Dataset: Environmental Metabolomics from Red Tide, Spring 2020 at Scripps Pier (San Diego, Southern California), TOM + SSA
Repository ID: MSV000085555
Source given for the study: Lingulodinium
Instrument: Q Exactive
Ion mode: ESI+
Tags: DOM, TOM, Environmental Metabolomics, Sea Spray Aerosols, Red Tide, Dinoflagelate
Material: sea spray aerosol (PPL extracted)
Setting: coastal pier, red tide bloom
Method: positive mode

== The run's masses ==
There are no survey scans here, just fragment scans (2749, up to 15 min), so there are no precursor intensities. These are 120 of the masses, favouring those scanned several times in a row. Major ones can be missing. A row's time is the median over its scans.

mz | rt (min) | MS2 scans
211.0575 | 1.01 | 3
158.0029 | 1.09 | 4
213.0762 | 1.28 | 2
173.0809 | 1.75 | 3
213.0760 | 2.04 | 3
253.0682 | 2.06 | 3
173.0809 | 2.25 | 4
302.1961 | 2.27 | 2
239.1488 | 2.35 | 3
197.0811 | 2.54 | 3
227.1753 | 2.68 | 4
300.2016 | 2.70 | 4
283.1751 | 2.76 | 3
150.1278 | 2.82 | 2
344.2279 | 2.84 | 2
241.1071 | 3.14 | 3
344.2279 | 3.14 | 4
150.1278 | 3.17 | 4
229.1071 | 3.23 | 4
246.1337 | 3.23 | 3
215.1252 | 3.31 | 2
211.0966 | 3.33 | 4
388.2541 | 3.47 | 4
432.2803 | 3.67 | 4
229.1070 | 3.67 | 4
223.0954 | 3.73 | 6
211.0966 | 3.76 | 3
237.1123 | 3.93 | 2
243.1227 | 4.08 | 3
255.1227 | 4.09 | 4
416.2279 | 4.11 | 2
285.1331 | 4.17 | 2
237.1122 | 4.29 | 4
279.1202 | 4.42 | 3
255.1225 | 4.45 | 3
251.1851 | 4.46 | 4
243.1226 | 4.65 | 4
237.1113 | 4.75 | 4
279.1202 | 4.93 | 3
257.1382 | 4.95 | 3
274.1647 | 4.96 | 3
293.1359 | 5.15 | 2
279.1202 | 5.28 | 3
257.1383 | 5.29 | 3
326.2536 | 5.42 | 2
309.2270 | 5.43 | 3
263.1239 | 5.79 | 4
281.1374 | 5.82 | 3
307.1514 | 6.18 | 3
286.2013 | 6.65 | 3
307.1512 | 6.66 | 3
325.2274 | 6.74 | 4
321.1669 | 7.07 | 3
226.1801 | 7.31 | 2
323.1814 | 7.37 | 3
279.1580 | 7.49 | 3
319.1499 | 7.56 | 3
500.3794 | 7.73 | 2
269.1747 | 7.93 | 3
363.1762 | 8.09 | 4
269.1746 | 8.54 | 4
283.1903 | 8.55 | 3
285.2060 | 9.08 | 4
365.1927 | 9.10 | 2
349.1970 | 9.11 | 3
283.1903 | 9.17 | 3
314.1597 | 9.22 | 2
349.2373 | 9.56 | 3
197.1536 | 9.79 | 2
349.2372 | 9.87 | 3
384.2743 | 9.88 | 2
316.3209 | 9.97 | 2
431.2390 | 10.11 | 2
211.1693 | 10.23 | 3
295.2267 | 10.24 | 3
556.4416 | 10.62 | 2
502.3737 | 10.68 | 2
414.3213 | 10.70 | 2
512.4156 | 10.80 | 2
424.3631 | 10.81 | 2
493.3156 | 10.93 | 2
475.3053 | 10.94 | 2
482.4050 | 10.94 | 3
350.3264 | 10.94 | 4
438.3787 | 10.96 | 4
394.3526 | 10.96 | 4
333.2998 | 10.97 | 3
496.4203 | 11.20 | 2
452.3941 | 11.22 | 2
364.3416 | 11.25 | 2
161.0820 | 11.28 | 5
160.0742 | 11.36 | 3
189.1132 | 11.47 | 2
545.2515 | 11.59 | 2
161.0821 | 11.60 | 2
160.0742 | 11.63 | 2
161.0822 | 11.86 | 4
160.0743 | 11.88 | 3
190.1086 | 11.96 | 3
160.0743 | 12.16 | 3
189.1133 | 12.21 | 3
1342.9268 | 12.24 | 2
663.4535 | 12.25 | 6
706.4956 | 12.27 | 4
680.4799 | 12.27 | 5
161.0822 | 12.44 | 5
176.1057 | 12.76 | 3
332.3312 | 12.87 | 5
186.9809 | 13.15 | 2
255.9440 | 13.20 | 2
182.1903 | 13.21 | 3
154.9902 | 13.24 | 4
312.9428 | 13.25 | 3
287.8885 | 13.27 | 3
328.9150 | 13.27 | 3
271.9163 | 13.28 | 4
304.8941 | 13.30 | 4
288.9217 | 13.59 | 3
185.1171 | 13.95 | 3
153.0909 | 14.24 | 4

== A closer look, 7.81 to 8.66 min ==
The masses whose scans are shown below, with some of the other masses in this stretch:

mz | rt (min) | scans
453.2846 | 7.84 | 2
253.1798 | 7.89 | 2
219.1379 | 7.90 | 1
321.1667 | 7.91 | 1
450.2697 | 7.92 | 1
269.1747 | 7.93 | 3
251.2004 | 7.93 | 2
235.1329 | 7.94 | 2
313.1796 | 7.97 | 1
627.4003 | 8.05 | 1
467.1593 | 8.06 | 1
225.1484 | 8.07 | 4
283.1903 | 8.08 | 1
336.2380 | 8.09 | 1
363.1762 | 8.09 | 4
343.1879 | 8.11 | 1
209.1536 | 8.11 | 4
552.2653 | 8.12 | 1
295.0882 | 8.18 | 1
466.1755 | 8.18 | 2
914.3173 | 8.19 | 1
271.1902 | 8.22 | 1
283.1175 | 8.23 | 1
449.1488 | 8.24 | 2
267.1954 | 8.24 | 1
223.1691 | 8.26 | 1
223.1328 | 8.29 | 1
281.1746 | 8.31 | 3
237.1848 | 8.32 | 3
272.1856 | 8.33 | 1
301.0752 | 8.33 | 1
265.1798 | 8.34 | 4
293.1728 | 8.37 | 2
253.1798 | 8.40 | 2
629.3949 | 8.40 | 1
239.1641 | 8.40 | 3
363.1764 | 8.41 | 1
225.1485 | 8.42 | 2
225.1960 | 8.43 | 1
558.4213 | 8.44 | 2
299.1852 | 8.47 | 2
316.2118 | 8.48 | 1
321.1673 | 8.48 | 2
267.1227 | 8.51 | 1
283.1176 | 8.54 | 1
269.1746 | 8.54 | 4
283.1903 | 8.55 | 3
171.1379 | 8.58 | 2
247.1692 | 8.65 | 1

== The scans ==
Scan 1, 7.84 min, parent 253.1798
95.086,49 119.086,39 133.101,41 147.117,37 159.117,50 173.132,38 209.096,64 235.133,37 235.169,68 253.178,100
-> Precursor loses H2O to 235.169. Small ions: 119.086 C9H11+, 95.086 C7H11+.

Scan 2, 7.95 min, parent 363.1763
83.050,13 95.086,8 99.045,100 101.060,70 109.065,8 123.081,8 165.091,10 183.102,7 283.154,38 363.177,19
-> Tentative composition C18H28NaO6+. Another ion of the same compound would help confirm this.
Peaks: m/z 83.050 C5H7O+; m/z 95.086 C7H11+; m/z 99.045 C5H7O2+; m/z 101.060 C5H9O2+; m/z 109.065 C7H9O+; m/z 165.091 C10H13O2+; m/z 183.102 C10H15O3+; m/z 283.154 C15H23O5+ loss of C3H5NaO; m/z 363.177 precursor

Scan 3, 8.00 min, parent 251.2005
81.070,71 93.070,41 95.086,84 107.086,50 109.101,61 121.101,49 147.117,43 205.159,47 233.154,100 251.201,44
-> The ion is C16H27O2+.
Peaks: m/z 81.070 C6H9+; m/z 93.070 C7H9+; m/z 95.086 C7H11+; m/z 107.086 C8H11+; m/z 109.101 C8H13+; m/z 205.159 C14H21O+ loss of C2H6O; m/z 251.201 precursor

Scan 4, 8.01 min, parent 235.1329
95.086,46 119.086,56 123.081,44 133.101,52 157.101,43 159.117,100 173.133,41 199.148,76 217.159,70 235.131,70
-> Small ions: 173.133 C13H17+, 159.117 C12H15+, 157.101 C12H13+, 119.086 C9H11+, 95.086 C7H11+.

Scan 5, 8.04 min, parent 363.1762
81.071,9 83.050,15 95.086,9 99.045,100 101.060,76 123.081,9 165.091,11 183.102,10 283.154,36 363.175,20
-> Small ions: 101.060 C5H9O2+, 99.045 C5H7O2+, 95.086 C7H11+, 81.071 C6H9+.

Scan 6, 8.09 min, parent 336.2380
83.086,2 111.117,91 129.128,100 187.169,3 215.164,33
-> C16H34NO6+; most likely C16H30O6 as [M+NH4]+. No structure assigned.
Peaks: m/z 111.117 C8H15+; m/z 129.128 C8H17O+; m/z 215.164 C12H23O3+

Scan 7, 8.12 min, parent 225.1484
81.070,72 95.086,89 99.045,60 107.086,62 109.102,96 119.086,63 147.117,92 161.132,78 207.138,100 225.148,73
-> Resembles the [M+H]+ spectrum of Walleminone (C=C1CC(O)C(O)C(C)C(=O)CC2C1CC2(C)C, m/z 253.1798); the precursor differs by -C2H4. So [M+H]+ of C13H20O3. Treat the relationship as a lead only.
Peaks: m/z 81.070 C6H9+; m/z 95.086 C7H11+; m/z 99.045 C5H7O2+; m/z 107.086 C8H11+; m/z 109.102 C8H13+; m/z 119.086 C9H11+; m/z 161.132 C12H17+ loss of CH2O2 + H2O; m/z 207.138 C13H19O2+ loss of H2O; m/z 225.148 precursor

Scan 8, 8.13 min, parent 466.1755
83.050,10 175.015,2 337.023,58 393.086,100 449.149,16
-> Tentative composition C19H34NO8P2+. Another ion of the same compound would help confirm this.
Peaks: m/z 83.050 C5H7O+; m/z 337.023 C11H15O8P2+; m/z 393.086 C15H23O8P2+ loss of C4H11N; m/z 449.149 C19H31O8P2+ loss of NH3

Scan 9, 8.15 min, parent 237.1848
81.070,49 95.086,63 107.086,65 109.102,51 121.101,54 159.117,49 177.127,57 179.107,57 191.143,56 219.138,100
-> C15H25O2+; most likely C15H24O2 as [M+H]+. No structure assigned.
Peaks: m/z 81.070 C6H9+; m/z 95.086 C7H11+; m/z 107.086 C8H11+; m/z 109.102 C8H13+; m/z 159.117 C12H15+; m/z 177.127 C12H17O+ loss of C3H8O; m/z 179.107 C11H15O2+ loss of C4H10; m/z 191.143 C13H19O+ loss of C2H6O

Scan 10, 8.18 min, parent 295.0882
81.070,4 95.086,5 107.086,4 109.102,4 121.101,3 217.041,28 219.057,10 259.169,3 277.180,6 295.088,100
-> The ion is C19H16ClO+. Another ion of the same compound would help confirm this.
Peaks: m/z 81.070 C6H9+; m/z 95.086 C7H11+; m/z 107.086 C8H11+; m/z 217.041 C13H10ClO+ loss of C6H6; m/z 219.057 C13H12ClO+ loss of C6H4; m/z 295.088 precursor

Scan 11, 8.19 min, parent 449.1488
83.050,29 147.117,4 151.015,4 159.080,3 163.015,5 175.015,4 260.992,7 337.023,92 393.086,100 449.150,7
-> [M+H]+ of C19H30O8P2; best candidate, uncertain: CC(C)(C)c1ccc(OP2(=O)OCC3(COP(=O)(O)OC3)CO2)c(C(C)(C)C)c1.
Candidates for C19H30O8P2 [M+H]+, with the chance of each: CC(C)(C)c1ccc(OP2(=O)OCC3(COP(=O)(O)OC3)CO2)c(C(C)(C)C)c1, p=0.51; not listed, p=0.49
Peaks: m/z 83.050 C5H7O+; m/z 151.015 C4H8O4P+; m/z 163.015 C5H8O4P+; m/z 175.015 C6H8O4P+; m/z 260.992 C5H11O8P2+; m/z 337.023 C11H15O8P2+; m/z 393.086 C15H23O8P2+ loss of C4H8; m/z 449.150 precursor

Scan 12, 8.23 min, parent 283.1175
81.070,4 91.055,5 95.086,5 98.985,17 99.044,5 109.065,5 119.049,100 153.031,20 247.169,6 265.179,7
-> The ion is C14H19O6+.
Peaks: m/z 81.070 C6H9+; m/z 91.055 C7H7+; m/z 95.086 C7H11+; m/z 99.044 C5H7O2+; m/z 109.065 C7H9O+; m/z 119.049 C8H7O+

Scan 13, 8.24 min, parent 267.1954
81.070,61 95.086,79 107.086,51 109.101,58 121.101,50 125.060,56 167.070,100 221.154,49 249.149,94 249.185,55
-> The ion is C16H27O3+.
Peaks: m/z 81.070 C6H9+; m/z 95.086 C7H11+; m/z 107.086 C8H11+; m/z 109.101 C8H13+; m/z 125.060 C7H9O2+; m/z 167.070 C9H11O3+; m/z 221.154 C14H21O2+ loss of C2H6O; m/z 249.185 C16H25O2+ loss of H2O

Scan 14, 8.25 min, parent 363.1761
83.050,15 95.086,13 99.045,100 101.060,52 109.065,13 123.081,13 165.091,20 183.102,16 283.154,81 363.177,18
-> Appears at about the same time as scan 6, and the two masses fit one molecule, C16H30O6, as [M+NH4]+ there and [M+2Na-H]+ here. Going by this scan only: Small ions: 109.065 C7H9O+, 101.060 C5H9O2+, 99.045 C5H7O2+, 95.086 C7H11+, 83.050 C5H7O+.

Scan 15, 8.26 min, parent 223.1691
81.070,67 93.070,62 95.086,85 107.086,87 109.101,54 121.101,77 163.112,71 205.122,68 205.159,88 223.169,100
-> The ion is C14H23O2+.
Peaks: m/z 81.070 C6H9+; m/z 93.070 C7H9+; m/z 95.086 C7H11+; m/z 107.086 C8H11+; m/z 109.101 C8H13+; m/z 163.112 C11H15O+ loss of C3H8O; m/z 205.159 C14H21O+ loss of H2O; m/z 223.169 precursor

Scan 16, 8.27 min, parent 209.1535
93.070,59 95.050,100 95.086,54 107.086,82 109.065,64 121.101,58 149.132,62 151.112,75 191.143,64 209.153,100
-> The ion is C13H21O2+.
Peaks: m/z 93.070 C7H9+; m/z 95.050 C6H7O+; m/z 95.086 C7H11+; m/z 107.086 C8H11+; m/z 109.065 C7H9O+; m/z 149.132 C11H17+ loss of C2H4O2; m/z 151.112 C10H15O+ loss of C3H6O; m/z 191.143 C13H19O+ loss of H2O; m/z 209.153 precursor

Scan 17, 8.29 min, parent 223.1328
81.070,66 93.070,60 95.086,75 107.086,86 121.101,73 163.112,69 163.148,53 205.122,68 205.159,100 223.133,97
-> The ion is C13H19O3+.
Peaks: m/z 81.070 C6H9+; m/z 93.070 C7H9+; m/z 95.086 C7H11+; m/z 107.086 C8H11+; m/z 163.112 C11H15O+ loss of C2H4O2; m/z 205.122 C13H17O2+ loss of H2O; m/z 223.133 precursor

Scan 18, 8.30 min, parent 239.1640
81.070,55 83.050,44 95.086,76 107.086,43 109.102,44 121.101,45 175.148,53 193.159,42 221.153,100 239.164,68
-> The ion is C14H23O3+.
Peaks: m/z 81.070 C6H9+; m/z 83.050 C5H7O+; m/z 95.086 C7H11+; m/z 107.086 C8H11+; m/z 109.102 C8H13+; m/z 175.148 C13H19+ loss of CH2O2 + H2O; m/z 193.159 C13H21O+ loss of CH2O2; m/z 221.153 C14H21O2+ loss of H2O; m/z 239.164 precursor

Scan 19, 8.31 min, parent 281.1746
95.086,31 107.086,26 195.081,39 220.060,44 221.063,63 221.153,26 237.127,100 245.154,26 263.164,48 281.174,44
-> C16H25O4+; most likely C16H24O4 as [M+H]+. No structure assigned.
Peaks: m/z 95.086 C7H11+; m/z 107.086 C8H11+; m/z 221.153 C14H21O2+ loss of C2H4O2; m/z 245.154 C16H21O2+ loss of 2 H2O; m/z 263.164 C16H23O3+ loss of H2O; m/z 281.174 precursor

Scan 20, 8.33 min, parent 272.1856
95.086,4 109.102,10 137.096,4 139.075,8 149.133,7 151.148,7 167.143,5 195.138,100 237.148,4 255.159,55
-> The ion is C14H26NO4+.
Peaks: m/z 109.102 C8H13+; m/z 139.075 C8H11O2+; m/z 149.133 C11H17+; m/z 151.148 C11H19+; m/z 167.143 C11H19O+; m/z 195.138 C12H19O2+ loss of C2H7NO2; m/z 255.159 C14H23O4+ loss of NH3

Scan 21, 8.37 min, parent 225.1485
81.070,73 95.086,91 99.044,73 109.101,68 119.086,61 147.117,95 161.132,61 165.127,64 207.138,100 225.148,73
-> C13H21O3+; most likely C13H20O3 as [M+H]+. No structure assigned.
Peaks: m/z 81.070 C6H9+; m/z 95.086 C7H11+; m/z 99.044 C5H7O2+; m/z 109.101 C8H13+; m/z 119.086 C9H11+; m/z 161.132 C12H17+ loss of CH2O2 + H2O; m/z 165.127 C11H17O+ loss of C2H4O2; m/z 207.138 C13H19O2+ loss of H2O; m/z 225.148 precursor

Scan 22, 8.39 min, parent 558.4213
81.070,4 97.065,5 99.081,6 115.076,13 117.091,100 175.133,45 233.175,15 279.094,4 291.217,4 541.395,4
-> [M+NH4]+ of C27H56O10; best candidate, uncertain: PPG (9), CC(O)COC(C)COC(C)COC(C)COC(C)COC(C)COC(C)COC(C)COC(C)CO. Class: Organooxygen compounds.
Candidates for C27H56O10 [M+NH4]+, with the chance of each: PPG (9), CC(O)COC(C)COC(C)COC(C)COC(C)COC(C)COC(C)COC(C)COC(C)CO, p=0.65; not listed, p=0.35
Peaks: m/z 97.065 C6H9O+; m/z 99.081 C6H11O+; m/z 115.076 C6H11O2+; m/z 117.091 C6H13O2+; m/z 175.133 C9H19O3+; m/z 233.175 C12H25O4+; m/z 541.395 C27H57O10+ loss of NH3

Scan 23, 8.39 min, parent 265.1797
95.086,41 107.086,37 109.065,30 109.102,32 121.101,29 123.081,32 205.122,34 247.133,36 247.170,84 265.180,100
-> The ion is C16H25O3+.
Peaks: m/z 95.086 C7H11+; m/z 107.086 C8H11+; m/z 109.065 C7H9O+; m/z 109.102 C8H13+; m/z 205.122 C13H17O2+ loss of C3H8O; m/z 247.170 C16H23O2+ loss of H2O; m/z 265.180 precursor

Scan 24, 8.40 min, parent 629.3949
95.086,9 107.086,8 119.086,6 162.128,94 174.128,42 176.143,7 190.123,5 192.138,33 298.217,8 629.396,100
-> Formula candidates: C39H53N2O5+ 0.46. Small ions: 174.128 C12H16N+, 162.128 C11H16N+, 119.086 C9H11+, 107.086 C8H11+, 95.086 C7H11+.

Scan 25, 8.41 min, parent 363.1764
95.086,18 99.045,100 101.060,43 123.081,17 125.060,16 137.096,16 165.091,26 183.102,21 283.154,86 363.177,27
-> Formula candidates: C15H27N2O8+ 0.41. Small ions: 125.060 C7H9O2+, 101.060 C5H9O2+, 99.045 C5H7O2+, 95.086 C7H11+.

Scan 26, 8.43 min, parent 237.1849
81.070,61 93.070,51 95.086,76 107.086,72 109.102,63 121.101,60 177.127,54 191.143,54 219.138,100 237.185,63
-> C15H25O2+; most likely C15H24O2 as [M+H]+. No structure assigned.
Peaks: m/z 81.070 C6H9+; m/z 93.070 C7H9+; m/z 95.086 C7H11+; m/z 107.086 C8H11+; m/z 109.102 C8H13+; m/z 177.127 C12H17O+ loss of C3H8O; m/z 191.143 C13H19O+ loss of C2H6O; m/z 237.185 precursor

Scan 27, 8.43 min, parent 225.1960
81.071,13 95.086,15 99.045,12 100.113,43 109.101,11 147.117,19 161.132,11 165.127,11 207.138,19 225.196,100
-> [M+H]+ of C13H24N2O; best candidate, uncertain: Dicyclohexylurea, O=C(NC1CCCCC1)NC1CCCCC1.
Candidates for C13H24N2O [M+H]+, with the chance of each: Dicyclohexylurea, O=C(NC1CCCCC1)NC1CCCCC1, p=0.67; not listed, p=0.33
Peaks: m/z 81.071 C6H9+; m/z 95.086 C7H11+; m/z 100.113 C6H14N+; m/z 109.101 C8H13+; m/z 161.132 C12H17+; m/z 165.127 C11H17O+ loss of C2H8N2; m/z 225.196 precursor

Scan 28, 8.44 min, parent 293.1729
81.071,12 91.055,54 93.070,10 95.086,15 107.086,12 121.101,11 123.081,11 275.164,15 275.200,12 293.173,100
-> C15H26NaO4+; most likely C15H26O4 as [M+Na]+. No structure assigned. This scan alone may not settle the call.
Peaks: m/z 81.071 C6H9+; m/z 91.055 C7H7+; m/z 93.070 C7H9+; m/z 95.086 C7H11+; m/z 107.086 C8H11+; m/z 293.173 precursor

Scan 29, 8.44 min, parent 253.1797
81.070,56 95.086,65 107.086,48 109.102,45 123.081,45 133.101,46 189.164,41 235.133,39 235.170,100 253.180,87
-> The ion is C15H25O3+.
Peaks: m/z 81.070 C6H9+; m/z 95.086 C7H11+; m/z 107.086 C8H11+; m/z 109.102 C8H13+; m/z 189.164 C14H21+ loss of CH2O2 + H2O; m/z 235.170 C15H23O2+ loss of H2O; m/z 253.180 precursor

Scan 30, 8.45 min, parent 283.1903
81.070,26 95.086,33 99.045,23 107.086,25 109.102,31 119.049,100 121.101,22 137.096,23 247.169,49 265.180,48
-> C16H27O4+; most likely C16H26O4 as [M+H]+. No structure assigned.
Peaks: m/z 81.070 C6H9+; m/z 95.086 C7H11+; m/z 99.045 C5H7O2+; m/z 107.086 C8H11+; m/z 109.102 C8H13+; m/z 119.049 C8H7O+; m/z 247.169 C16H23O2+ loss of 2 H2O; m/z 265.180 C16H25O3+ loss of H2O

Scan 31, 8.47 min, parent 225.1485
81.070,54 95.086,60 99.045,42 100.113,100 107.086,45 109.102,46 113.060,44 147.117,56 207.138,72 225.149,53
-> C13H21O3+; most likely C13H20O3 as [M+H]+. No structure assigned.
Peaks: m/z 81.070 C6H9+; m/z 95.086 C7H11+; m/z 99.045 C5H7O2+; m/z 107.086 C8H11+; m/z 109.102 C8H13+; m/z 113.060 C6H9O2+; m/z 207.138 C13H19O2+ loss of H2O; m/z 225.149 precursor

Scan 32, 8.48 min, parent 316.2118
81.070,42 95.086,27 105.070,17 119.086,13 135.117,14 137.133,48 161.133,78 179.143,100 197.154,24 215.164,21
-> The ion is C16H30NO5+.
Peaks: m/z 81.070 C6H9+; m/z 95.086 C7H11+; m/z 105.070 C8H9+; m/z 119.086 C9H11+; m/z 137.133 C10H17+; m/z 161.133 C12H17+; m/z 179.143 C12H19O+; m/z 197.154 C12H21O2+; m/z 215.164 C12H23O3+

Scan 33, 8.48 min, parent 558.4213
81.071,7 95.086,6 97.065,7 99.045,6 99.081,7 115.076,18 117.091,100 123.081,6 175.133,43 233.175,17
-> [M+NH4]+ of C27H56O10; best candidate, uncertain: PPG (9), CC(O)COC(C)COC(C)COC(C)COC(C)COC(C)COC(C)COC(C)COC(C)CO. Class: Organooxygen compounds.
Candidates for C27H56O10 [M+NH4]+, with the chance of each: PPG (9), CC(O)COC(C)COC(C)COC(C)COC(C)COC(C)COC(C)COC(C)COC(C)CO, p=0.63; not listed, p=0.37
Peaks: m/z 81.071 C6H9+; m/z 95.086 C7H11+; m/z 97.065 C6H9O+; m/z 99.045 C5H7O2+; m/z 99.081 C6H11O+; m/z 115.076 C6H11O2+; m/z 117.091 C6H13O2+; m/z 175.133 C9H19O3+; m/z 233.175 C12H25O4+

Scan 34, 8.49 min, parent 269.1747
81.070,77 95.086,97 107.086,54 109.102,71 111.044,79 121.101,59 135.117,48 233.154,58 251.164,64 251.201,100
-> The ion is C15H25O4+.
Peaks: m/z 81.070 C6H9+; m/z 95.086 C7H11+; m/z 107.086 C8H11+; m/z 109.102 C8H13+; m/z 111.044 C6H7O2+; m/z 233.154 C15H21O2+ loss of 2 H2O; m/z 251.164 C15H23O3+ loss of H2O

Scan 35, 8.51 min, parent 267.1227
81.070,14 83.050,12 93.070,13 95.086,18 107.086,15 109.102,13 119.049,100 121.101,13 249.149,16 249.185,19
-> C14H19O5+; most likely C14H18O5 as [M+H]+. No structure assigned.
Peaks: m/z 81.070 C6H9+; m/z 83.050 C5H7O+; m/z 93.070 C7H9+; m/z 95.086 C7H11+; m/z 107.086 C8H11+; m/z 109.102 C8H13+; m/z 119.049 C8H7O+

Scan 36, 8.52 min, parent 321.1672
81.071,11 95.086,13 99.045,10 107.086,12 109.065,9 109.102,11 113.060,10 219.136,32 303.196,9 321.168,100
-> C16H26NaO5+; most likely C16H26O5 as [M+Na]+. No structure assigned.
Peaks: m/z 81.071 C6H9+; m/z 95.086 C7H11+; m/z 99.045 C5H7O2+; m/z 107.086 C8H11+; m/z 109.065 C7H9O+; m/z 109.102 C8H13+; m/z 113.060 C6H9O2+; m/z 219.136 C12H20NaO2+; m/z 321.168 precursor

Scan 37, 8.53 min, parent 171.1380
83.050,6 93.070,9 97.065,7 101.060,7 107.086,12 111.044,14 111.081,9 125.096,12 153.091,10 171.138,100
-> C10H19O2+; most likely C10H18O2 as [M+H]+. No structure assigned.
Peaks: m/z 83.050 C5H7O+ loss of C5H12O; m/z 93.070 C7H9+; m/z 97.065 C6H9O+ loss of C4H10O; m/z 101.060 C5H9O2+ loss of C5H10; m/z 107.086 C8H11+; m/z 111.081 C7H11O+ loss of C3H8O; m/z 125.096 C8H13O+ loss of C2H6O; m/z 171.138 precursor

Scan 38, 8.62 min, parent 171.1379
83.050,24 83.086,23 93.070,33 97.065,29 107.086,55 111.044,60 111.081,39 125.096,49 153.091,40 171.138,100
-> C10H19O2+; most likely C10H18O2 as [M+H]+. No structure assigned.
Peaks: m/z 83.050 C5H7O+ loss of C5H12O; m/z 83.086 C6H11+ loss of C4H8O2; m/z 93.070 C7H9+; m/z 97.065 C6H9O+ loss of C4H10O; m/z 107.086 C8H11+; m/z 111.081 C7H11O+ loss of C3H8O; m/z 125.096 C8H13O+ loss of C2H6O; m/z 171.138 precursor

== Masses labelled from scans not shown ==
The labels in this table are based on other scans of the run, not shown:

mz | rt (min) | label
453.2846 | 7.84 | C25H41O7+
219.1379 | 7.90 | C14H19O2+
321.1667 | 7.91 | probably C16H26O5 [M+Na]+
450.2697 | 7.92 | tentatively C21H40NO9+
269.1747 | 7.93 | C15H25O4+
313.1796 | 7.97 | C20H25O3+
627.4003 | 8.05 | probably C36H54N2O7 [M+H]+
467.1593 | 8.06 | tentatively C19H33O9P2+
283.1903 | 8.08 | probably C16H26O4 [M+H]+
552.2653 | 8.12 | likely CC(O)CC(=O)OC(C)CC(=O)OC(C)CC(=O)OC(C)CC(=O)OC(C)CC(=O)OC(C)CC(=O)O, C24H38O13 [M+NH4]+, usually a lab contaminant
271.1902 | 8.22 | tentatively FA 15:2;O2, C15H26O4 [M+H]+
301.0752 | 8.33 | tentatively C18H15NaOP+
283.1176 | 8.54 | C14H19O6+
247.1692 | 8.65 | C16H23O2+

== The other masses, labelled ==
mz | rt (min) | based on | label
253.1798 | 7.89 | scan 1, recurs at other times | unknown (perhaps background, or a peak's tail)
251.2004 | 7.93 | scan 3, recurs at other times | C16H27O2+ (perhaps background, or a peak's tail)
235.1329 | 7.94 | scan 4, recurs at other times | unknown (perhaps background, or a peak's tail)
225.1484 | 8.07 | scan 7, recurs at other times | probably C13H20O3 [M+H]+ (perhaps background, or a peak's tail)
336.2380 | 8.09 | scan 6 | probably C16H30O6 [M+NH4]+
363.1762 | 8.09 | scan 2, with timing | tentatively C18H28NaO6+, though it may just be [M+2Na-H]+ of the molecule that gives 336.2380 (C16H30O6)
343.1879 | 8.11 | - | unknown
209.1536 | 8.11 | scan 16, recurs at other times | C13H21O2+ (perhaps background, or a peak's tail)
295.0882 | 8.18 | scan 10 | probably C19H16ClO+
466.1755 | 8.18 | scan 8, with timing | probably [M+NH4]+ of the molecule that gives 449.1488 (C19H30O8P2), usually a lab contaminant
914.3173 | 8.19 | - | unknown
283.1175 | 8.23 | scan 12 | C14H19O6+
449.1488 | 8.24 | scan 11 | tentatively CC(C)(C)c1ccc(OP2(=O)OCC3(COP(=O)(O)OC3)CO2)c(C(C)(C)C)c1, C19H30O8P2 [M+H]+, usually a lab contaminant
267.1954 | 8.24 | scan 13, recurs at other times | C16H27O3+ (perhaps background, or a peak's tail)
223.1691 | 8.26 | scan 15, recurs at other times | C14H23O2+ (perhaps background, or a peak's tail)
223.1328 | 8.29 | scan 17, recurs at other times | C13H19O3+ (perhaps background, or a peak's tail)
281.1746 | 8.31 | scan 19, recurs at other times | probably C16H24O4 [M+H]+ (perhaps background, or a peak's tail)
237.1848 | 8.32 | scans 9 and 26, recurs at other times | probably C15H24O2 [M+H]+ (perhaps background, or a peak's tail)
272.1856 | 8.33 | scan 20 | C14H26NO4+
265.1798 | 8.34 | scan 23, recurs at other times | C16H25O3+ (perhaps background, or a peak's tail)
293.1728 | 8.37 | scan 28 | probably C15H26O4 [M+Na]+
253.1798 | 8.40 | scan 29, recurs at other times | C15H25O3+ (perhaps background, or a peak's tail)
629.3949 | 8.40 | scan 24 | unknown
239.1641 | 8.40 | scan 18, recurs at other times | C14H23O3+ (perhaps background, or a peak's tail)
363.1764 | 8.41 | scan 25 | unknown
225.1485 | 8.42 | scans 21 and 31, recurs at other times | probably C13H20O3 [M+H]+ (perhaps background, or a peak's tail)
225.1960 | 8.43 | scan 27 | tentatively Dicyclohexylurea, C13H24N2O [M+H]+, usually a lab contaminant
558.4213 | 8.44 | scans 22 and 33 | tentatively PPG (9), C27H56O10 [M+NH4]+, usually a lab contaminant
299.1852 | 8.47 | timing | probably [M+H]+ of the molecule that gives 321.1673 (C16H26O5)
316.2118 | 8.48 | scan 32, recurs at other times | C16H30NO5+ (perhaps background, or a peak's tail)
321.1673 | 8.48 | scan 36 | probably C16H26O5 [M+Na]+
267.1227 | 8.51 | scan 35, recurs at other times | probably C14H18O5 [M+H]+ (perhaps background, or a peak's tail)
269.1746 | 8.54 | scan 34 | C15H25O4+
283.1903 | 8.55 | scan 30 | probably C16H26O4 [M+H]+
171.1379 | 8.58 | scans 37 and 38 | probably C10H18O2 [M+H]+

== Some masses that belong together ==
- At 8.24 min, 2 masses probably come from one molecule, tentatively CC(C)(C)c1ccc(OP2(=O)OCC3(COP(=O)(O)OC3)CO2)c(C(C)(C)C)c1 (C19H30O8P2), usually a lab contaminant: 449.1488 [M+H]+ and 466.1755 [M+NH4]+.
- At 8.48 min, 2 masses probably come from one molecule, C16H26O5: 321.1673 [M+Na]+ and 299.1852 [M+H]+.